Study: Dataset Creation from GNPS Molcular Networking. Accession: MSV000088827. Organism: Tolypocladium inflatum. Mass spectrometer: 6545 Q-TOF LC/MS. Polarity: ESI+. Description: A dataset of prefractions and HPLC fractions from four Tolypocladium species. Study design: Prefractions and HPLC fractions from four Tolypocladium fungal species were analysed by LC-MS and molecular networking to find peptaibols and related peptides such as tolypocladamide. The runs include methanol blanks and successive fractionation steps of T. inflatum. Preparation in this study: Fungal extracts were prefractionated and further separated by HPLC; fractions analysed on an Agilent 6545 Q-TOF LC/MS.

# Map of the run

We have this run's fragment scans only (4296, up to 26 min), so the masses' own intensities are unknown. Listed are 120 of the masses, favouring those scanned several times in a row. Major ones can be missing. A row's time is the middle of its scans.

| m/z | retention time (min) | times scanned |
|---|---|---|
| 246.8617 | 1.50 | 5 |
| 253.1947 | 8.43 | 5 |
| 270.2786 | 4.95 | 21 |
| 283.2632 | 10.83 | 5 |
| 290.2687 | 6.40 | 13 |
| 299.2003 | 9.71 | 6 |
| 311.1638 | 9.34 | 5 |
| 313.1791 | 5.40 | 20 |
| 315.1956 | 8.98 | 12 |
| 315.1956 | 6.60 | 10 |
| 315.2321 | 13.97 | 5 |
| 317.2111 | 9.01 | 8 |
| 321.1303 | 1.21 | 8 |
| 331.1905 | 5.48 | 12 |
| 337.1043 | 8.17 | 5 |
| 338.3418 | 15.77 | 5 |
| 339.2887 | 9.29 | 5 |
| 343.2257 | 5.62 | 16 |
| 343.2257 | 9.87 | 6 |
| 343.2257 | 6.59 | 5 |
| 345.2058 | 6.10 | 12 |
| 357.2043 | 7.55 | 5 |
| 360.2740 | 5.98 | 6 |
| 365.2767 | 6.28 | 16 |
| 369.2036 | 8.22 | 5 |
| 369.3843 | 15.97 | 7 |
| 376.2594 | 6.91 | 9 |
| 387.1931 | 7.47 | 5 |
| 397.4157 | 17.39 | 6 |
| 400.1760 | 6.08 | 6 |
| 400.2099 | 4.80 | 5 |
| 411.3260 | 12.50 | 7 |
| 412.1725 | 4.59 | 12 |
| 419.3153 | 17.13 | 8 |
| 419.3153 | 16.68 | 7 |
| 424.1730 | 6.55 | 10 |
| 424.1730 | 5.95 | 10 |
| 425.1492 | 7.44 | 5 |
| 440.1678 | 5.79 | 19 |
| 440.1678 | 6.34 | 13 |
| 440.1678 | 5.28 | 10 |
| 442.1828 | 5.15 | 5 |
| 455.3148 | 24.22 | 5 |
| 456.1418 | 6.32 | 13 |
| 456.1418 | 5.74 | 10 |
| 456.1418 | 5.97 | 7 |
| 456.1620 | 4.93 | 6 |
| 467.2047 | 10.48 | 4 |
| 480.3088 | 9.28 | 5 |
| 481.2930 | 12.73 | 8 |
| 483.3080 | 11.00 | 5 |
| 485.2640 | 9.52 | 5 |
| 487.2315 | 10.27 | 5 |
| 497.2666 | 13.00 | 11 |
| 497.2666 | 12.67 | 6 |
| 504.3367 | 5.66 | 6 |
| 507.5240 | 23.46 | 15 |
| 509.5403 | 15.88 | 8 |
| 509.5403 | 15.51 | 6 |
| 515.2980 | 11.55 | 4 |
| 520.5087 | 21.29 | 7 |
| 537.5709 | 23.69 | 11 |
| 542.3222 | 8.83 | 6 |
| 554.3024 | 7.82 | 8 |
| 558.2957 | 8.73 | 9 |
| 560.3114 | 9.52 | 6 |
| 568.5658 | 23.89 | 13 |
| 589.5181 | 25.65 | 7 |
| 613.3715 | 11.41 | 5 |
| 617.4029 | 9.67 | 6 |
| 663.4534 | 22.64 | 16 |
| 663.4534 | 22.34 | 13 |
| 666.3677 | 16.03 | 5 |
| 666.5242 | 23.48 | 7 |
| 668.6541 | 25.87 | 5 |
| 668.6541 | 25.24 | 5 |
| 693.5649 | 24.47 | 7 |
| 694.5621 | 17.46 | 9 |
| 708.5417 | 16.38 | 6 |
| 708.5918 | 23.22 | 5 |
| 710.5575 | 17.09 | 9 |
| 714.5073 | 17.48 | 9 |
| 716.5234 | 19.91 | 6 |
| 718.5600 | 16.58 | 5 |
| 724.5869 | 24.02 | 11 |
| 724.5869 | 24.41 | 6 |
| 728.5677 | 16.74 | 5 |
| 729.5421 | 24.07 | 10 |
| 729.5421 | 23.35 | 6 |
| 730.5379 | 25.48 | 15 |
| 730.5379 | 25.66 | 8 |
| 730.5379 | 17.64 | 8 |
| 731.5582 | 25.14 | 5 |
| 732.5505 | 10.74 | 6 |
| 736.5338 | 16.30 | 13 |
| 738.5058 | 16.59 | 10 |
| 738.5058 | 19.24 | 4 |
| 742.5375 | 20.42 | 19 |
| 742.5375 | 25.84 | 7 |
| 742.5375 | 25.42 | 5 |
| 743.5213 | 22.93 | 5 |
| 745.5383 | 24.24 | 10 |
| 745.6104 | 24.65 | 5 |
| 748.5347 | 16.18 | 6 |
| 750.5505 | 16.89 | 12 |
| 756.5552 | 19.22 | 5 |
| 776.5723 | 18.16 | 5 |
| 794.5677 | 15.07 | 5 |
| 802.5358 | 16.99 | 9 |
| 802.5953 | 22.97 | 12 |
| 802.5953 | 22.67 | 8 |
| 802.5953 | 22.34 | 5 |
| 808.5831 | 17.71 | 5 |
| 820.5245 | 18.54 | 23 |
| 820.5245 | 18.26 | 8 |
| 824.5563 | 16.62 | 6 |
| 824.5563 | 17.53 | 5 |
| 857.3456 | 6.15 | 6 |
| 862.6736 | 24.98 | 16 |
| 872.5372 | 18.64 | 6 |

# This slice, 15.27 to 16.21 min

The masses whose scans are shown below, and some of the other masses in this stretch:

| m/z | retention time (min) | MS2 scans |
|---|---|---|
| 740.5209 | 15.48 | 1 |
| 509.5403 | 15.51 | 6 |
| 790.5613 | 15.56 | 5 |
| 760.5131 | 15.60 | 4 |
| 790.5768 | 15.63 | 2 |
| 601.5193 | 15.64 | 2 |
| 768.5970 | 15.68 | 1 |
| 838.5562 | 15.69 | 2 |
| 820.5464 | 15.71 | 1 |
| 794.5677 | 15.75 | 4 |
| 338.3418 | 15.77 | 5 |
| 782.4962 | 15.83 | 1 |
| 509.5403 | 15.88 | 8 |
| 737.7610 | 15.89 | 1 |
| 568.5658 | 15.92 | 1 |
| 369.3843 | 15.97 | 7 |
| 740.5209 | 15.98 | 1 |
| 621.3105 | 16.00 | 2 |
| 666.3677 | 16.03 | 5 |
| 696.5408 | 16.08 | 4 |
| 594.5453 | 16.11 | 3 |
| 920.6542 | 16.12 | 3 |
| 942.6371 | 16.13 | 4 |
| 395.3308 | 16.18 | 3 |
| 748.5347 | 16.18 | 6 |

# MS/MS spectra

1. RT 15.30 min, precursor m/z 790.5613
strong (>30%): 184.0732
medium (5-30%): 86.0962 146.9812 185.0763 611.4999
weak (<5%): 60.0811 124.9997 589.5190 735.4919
Assigned product ions: 611.4999 C33H72O7P+, 184.0732 C5H15NO4P+, 86.0962 C5H12N+. Likely formula C42H80NO10P ([M+H]+, ion C42H81NO10P+). Estimated probability 0.92. Class: Glycerophospholipids.

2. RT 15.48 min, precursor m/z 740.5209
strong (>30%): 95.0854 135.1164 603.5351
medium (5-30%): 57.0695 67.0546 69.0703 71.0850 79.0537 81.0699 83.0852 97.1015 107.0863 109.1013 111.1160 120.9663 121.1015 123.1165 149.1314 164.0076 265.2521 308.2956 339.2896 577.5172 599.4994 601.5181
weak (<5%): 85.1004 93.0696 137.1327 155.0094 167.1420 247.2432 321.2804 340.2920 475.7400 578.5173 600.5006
Probably PE 34:1, C39H76NO8P, as [M+Na]+. This ion alone may not settle the call. Estimated probability 0.71.

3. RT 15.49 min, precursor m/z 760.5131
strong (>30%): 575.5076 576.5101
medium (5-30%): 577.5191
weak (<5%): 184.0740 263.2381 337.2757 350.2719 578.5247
The ion is C40H75NO10P+.

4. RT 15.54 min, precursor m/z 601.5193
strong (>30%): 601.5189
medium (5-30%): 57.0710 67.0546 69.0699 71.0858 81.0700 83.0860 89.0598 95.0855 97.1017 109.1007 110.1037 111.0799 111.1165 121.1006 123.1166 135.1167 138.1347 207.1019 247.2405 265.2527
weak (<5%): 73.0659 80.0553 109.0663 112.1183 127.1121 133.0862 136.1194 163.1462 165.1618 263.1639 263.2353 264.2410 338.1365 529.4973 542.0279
Fragments: 265.2527 C18H33O+, 83.0860 C6H11+, 81.0700 C6H9+, 69.0699 C5H9+. Tentative composition C39H69O4+. Estimated probability 0.76.

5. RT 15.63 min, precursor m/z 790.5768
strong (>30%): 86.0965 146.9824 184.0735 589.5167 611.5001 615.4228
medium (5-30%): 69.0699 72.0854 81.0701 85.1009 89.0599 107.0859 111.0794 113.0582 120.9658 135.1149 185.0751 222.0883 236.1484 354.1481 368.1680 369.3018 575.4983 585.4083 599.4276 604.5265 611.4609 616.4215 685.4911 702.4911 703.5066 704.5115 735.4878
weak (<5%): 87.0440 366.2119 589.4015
Tentative composition C46H81NO7P+. A better scan would help confirm this. Estimated probability 0.72.

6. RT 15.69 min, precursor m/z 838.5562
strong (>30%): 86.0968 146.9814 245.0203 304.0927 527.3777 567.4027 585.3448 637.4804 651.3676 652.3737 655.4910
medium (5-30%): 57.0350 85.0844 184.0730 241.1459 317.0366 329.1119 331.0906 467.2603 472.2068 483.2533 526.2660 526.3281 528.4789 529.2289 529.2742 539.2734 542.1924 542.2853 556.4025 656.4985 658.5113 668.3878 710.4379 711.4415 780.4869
Tentative composition C44H82NNaO10P+. This ion alone may not settle the call. Estimated probability 0.56.

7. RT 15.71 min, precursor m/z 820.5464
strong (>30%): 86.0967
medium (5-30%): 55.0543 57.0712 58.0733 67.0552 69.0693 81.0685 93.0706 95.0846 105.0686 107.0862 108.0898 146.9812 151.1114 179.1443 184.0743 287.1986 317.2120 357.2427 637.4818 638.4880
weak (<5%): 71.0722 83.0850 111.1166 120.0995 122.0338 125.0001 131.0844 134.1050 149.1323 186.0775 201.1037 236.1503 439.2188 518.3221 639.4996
Likely formula C44H80NO9P ([M+Na]+, ion C44H80NNaO9P+). Estimated probability 0.75. Class: Glycerophospholipids.

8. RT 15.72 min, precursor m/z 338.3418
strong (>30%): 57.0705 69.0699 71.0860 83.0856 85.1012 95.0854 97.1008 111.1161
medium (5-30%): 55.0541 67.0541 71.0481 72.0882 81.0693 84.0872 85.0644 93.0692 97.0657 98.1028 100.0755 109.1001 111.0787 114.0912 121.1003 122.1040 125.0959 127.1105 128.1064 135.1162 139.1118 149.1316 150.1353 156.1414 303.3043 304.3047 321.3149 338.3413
Mass differences fit NH3 to 321.3149, H2O + NH3 to 303.3043. Assigned product ions: 97.1008 C7H13+, 57.0705 C4H9+. A weak lead: FA 22:1 amide, C22H43NO, [M+H]+. Estimated probability 0.56.

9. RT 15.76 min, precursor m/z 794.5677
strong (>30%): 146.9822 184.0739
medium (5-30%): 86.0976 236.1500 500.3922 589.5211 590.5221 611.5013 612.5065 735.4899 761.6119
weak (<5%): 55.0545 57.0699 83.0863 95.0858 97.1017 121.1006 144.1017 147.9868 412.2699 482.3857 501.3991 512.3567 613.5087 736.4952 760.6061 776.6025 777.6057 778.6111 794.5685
Assigned ions: 236.1500 C10H22NO5+, 146.9822 C2H5NaO4P+, 144.1017 C7H14NO2+, 121.1006 C9H13+, 95.0858 C7H11+. Tentative composition C43H82NNaO8P+. Estimated probability 0.67.

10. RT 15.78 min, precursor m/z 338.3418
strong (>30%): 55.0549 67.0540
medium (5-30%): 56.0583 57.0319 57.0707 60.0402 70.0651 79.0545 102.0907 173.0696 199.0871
Fragment formulas: 102.0907 C5H12NO+, 79.0545 C6H7+, 70.0651 C4H8N+, 67.0540 C5H7+, 57.0707 C4H9+, 55.0549 C4H7+. The ion is C22H44NO+. Estimated probability 0.99.

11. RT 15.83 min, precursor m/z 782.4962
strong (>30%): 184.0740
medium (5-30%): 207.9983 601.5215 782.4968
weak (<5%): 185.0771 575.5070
Tentative composition C42H73NO10P+. Estimated probability 0.56.

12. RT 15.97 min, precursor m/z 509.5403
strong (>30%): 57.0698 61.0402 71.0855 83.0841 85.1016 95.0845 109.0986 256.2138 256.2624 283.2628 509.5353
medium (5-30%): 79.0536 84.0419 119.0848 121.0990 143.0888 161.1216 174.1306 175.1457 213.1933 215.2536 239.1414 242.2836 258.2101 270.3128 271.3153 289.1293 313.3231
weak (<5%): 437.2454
Fragments with one fitting formula: 85.1016 C6H13+, 71.0855 C5H11+, 57.0698 C4H9+. No confident formula. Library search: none.

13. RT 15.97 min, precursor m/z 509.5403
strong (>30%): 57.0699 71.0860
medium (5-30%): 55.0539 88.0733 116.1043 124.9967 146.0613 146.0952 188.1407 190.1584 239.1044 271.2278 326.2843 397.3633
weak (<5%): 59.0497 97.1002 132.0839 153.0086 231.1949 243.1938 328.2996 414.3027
Tentative composition C33H69N2O+. Estimated probability 0.53.
Chance of each structure for C33H68N2O [M+H]+:
1,1,3,3-tetraoctylurea, CCCCCCCCN(CCCCCCCC)C(=O)N(CCCCCCCC)CCCCCCCC: 0.12
other: 0.88

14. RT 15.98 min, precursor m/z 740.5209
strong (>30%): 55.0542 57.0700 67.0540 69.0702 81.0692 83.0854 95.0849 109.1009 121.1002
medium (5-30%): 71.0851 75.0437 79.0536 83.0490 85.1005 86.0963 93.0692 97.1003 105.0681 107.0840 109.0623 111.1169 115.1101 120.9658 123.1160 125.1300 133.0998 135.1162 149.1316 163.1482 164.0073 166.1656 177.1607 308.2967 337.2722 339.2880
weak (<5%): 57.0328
A weak lead: PE 34:1, C39H76NO8P, [M+Na]+. Estimated probability 0.55.

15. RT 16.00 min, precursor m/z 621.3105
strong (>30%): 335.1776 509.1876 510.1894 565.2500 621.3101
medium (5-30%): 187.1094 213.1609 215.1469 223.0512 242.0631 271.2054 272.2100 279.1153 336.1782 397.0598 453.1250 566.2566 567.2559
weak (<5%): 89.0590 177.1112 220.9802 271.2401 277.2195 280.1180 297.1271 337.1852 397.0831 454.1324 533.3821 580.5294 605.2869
Tentative composition C33H51O7P2+. A better scan would help confirm this.

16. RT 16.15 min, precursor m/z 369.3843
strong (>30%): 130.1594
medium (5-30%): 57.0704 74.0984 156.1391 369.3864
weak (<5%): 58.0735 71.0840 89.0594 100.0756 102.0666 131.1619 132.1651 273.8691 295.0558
Fragment formulas: 156.1391 C9H18NO+, 130.1594 C8H20N+, 57.0704 C4H9+. Likely formula C23H48N2O ([M+H]+, ion C23H49N2O+). Estimated probability 0.87.
Chance of each structure for C23H48N2O [M+H]+:
CCCCCCCCCCCCCCNC(=O)N(CCCC)CCCC (in silico): 0.14
other: 0.86

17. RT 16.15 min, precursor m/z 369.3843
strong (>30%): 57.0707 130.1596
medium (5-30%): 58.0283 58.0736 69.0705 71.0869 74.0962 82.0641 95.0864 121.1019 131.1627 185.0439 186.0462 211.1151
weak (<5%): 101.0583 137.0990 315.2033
Likely formula C23H48N2O ([M+H]+, ion C23H49N2O+). A better scan would help confirm this. Estimated probability 0.87.
Chance of each structure for C23H48N2O [M+H]+:
1-decyl-3-dodecylurea, CCCCCCCCCCCCNC(=O)NCCCCCCCCCC: 0.21
1-octyl-3-tetradecylurea, CCCCCCCCCCCCCCNC(=O)NCCCCCCCC: 0.08
other: 0.71

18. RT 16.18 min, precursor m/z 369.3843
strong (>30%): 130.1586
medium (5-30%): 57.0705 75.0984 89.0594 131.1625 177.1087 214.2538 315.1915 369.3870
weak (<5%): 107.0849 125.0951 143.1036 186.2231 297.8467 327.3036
Tentative composition C23H49N2O+. A better scan would help confirm this. Estimated probability 0.83.

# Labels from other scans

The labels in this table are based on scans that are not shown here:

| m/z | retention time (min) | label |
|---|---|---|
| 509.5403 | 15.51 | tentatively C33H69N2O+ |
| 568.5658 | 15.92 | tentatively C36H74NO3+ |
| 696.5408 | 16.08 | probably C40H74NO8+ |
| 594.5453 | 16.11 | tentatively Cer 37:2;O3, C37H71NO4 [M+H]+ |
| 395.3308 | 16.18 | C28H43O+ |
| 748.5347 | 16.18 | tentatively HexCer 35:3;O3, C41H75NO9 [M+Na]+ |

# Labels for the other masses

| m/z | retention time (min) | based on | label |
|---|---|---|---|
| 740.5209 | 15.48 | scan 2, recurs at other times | likely PE 34:1, C39H76NO8P [M+Na]+ (perhaps background, or a peak's tail) |
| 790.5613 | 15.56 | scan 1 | probably C42H80NO10P [M+H]+ |
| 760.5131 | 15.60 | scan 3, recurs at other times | probably C40H75NO10P+ (perhaps background, or a peak's tail) |
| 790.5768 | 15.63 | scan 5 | tentatively C46H81NO7P+ |
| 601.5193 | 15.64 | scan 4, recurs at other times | tentatively C39H69O4+ (perhaps background, or a peak's tail) |
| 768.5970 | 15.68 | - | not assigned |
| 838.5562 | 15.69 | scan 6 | tentatively C44H82NNaO10P+ |
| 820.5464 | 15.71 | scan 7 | probably C44H80NO9P [M+Na]+ |
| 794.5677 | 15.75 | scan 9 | tentatively C43H82NNaO8P+ |
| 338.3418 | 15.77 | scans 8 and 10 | tentatively FA 22:1 amide, C22H43NO [M+H]+, usually a lab contaminant |
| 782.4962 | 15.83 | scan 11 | tentatively C42H73NO10P+ |
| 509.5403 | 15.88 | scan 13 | tentatively C33H69N2O+ |
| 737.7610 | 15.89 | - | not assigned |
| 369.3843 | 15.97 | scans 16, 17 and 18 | probably C23H48N2O [M+H]+ |
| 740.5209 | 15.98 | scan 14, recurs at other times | tentatively PE 34:1, C39H76NO8P [M+Na]+ (perhaps background, or a peak's tail) |
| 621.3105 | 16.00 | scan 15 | tentatively C33H51O7P2+ |
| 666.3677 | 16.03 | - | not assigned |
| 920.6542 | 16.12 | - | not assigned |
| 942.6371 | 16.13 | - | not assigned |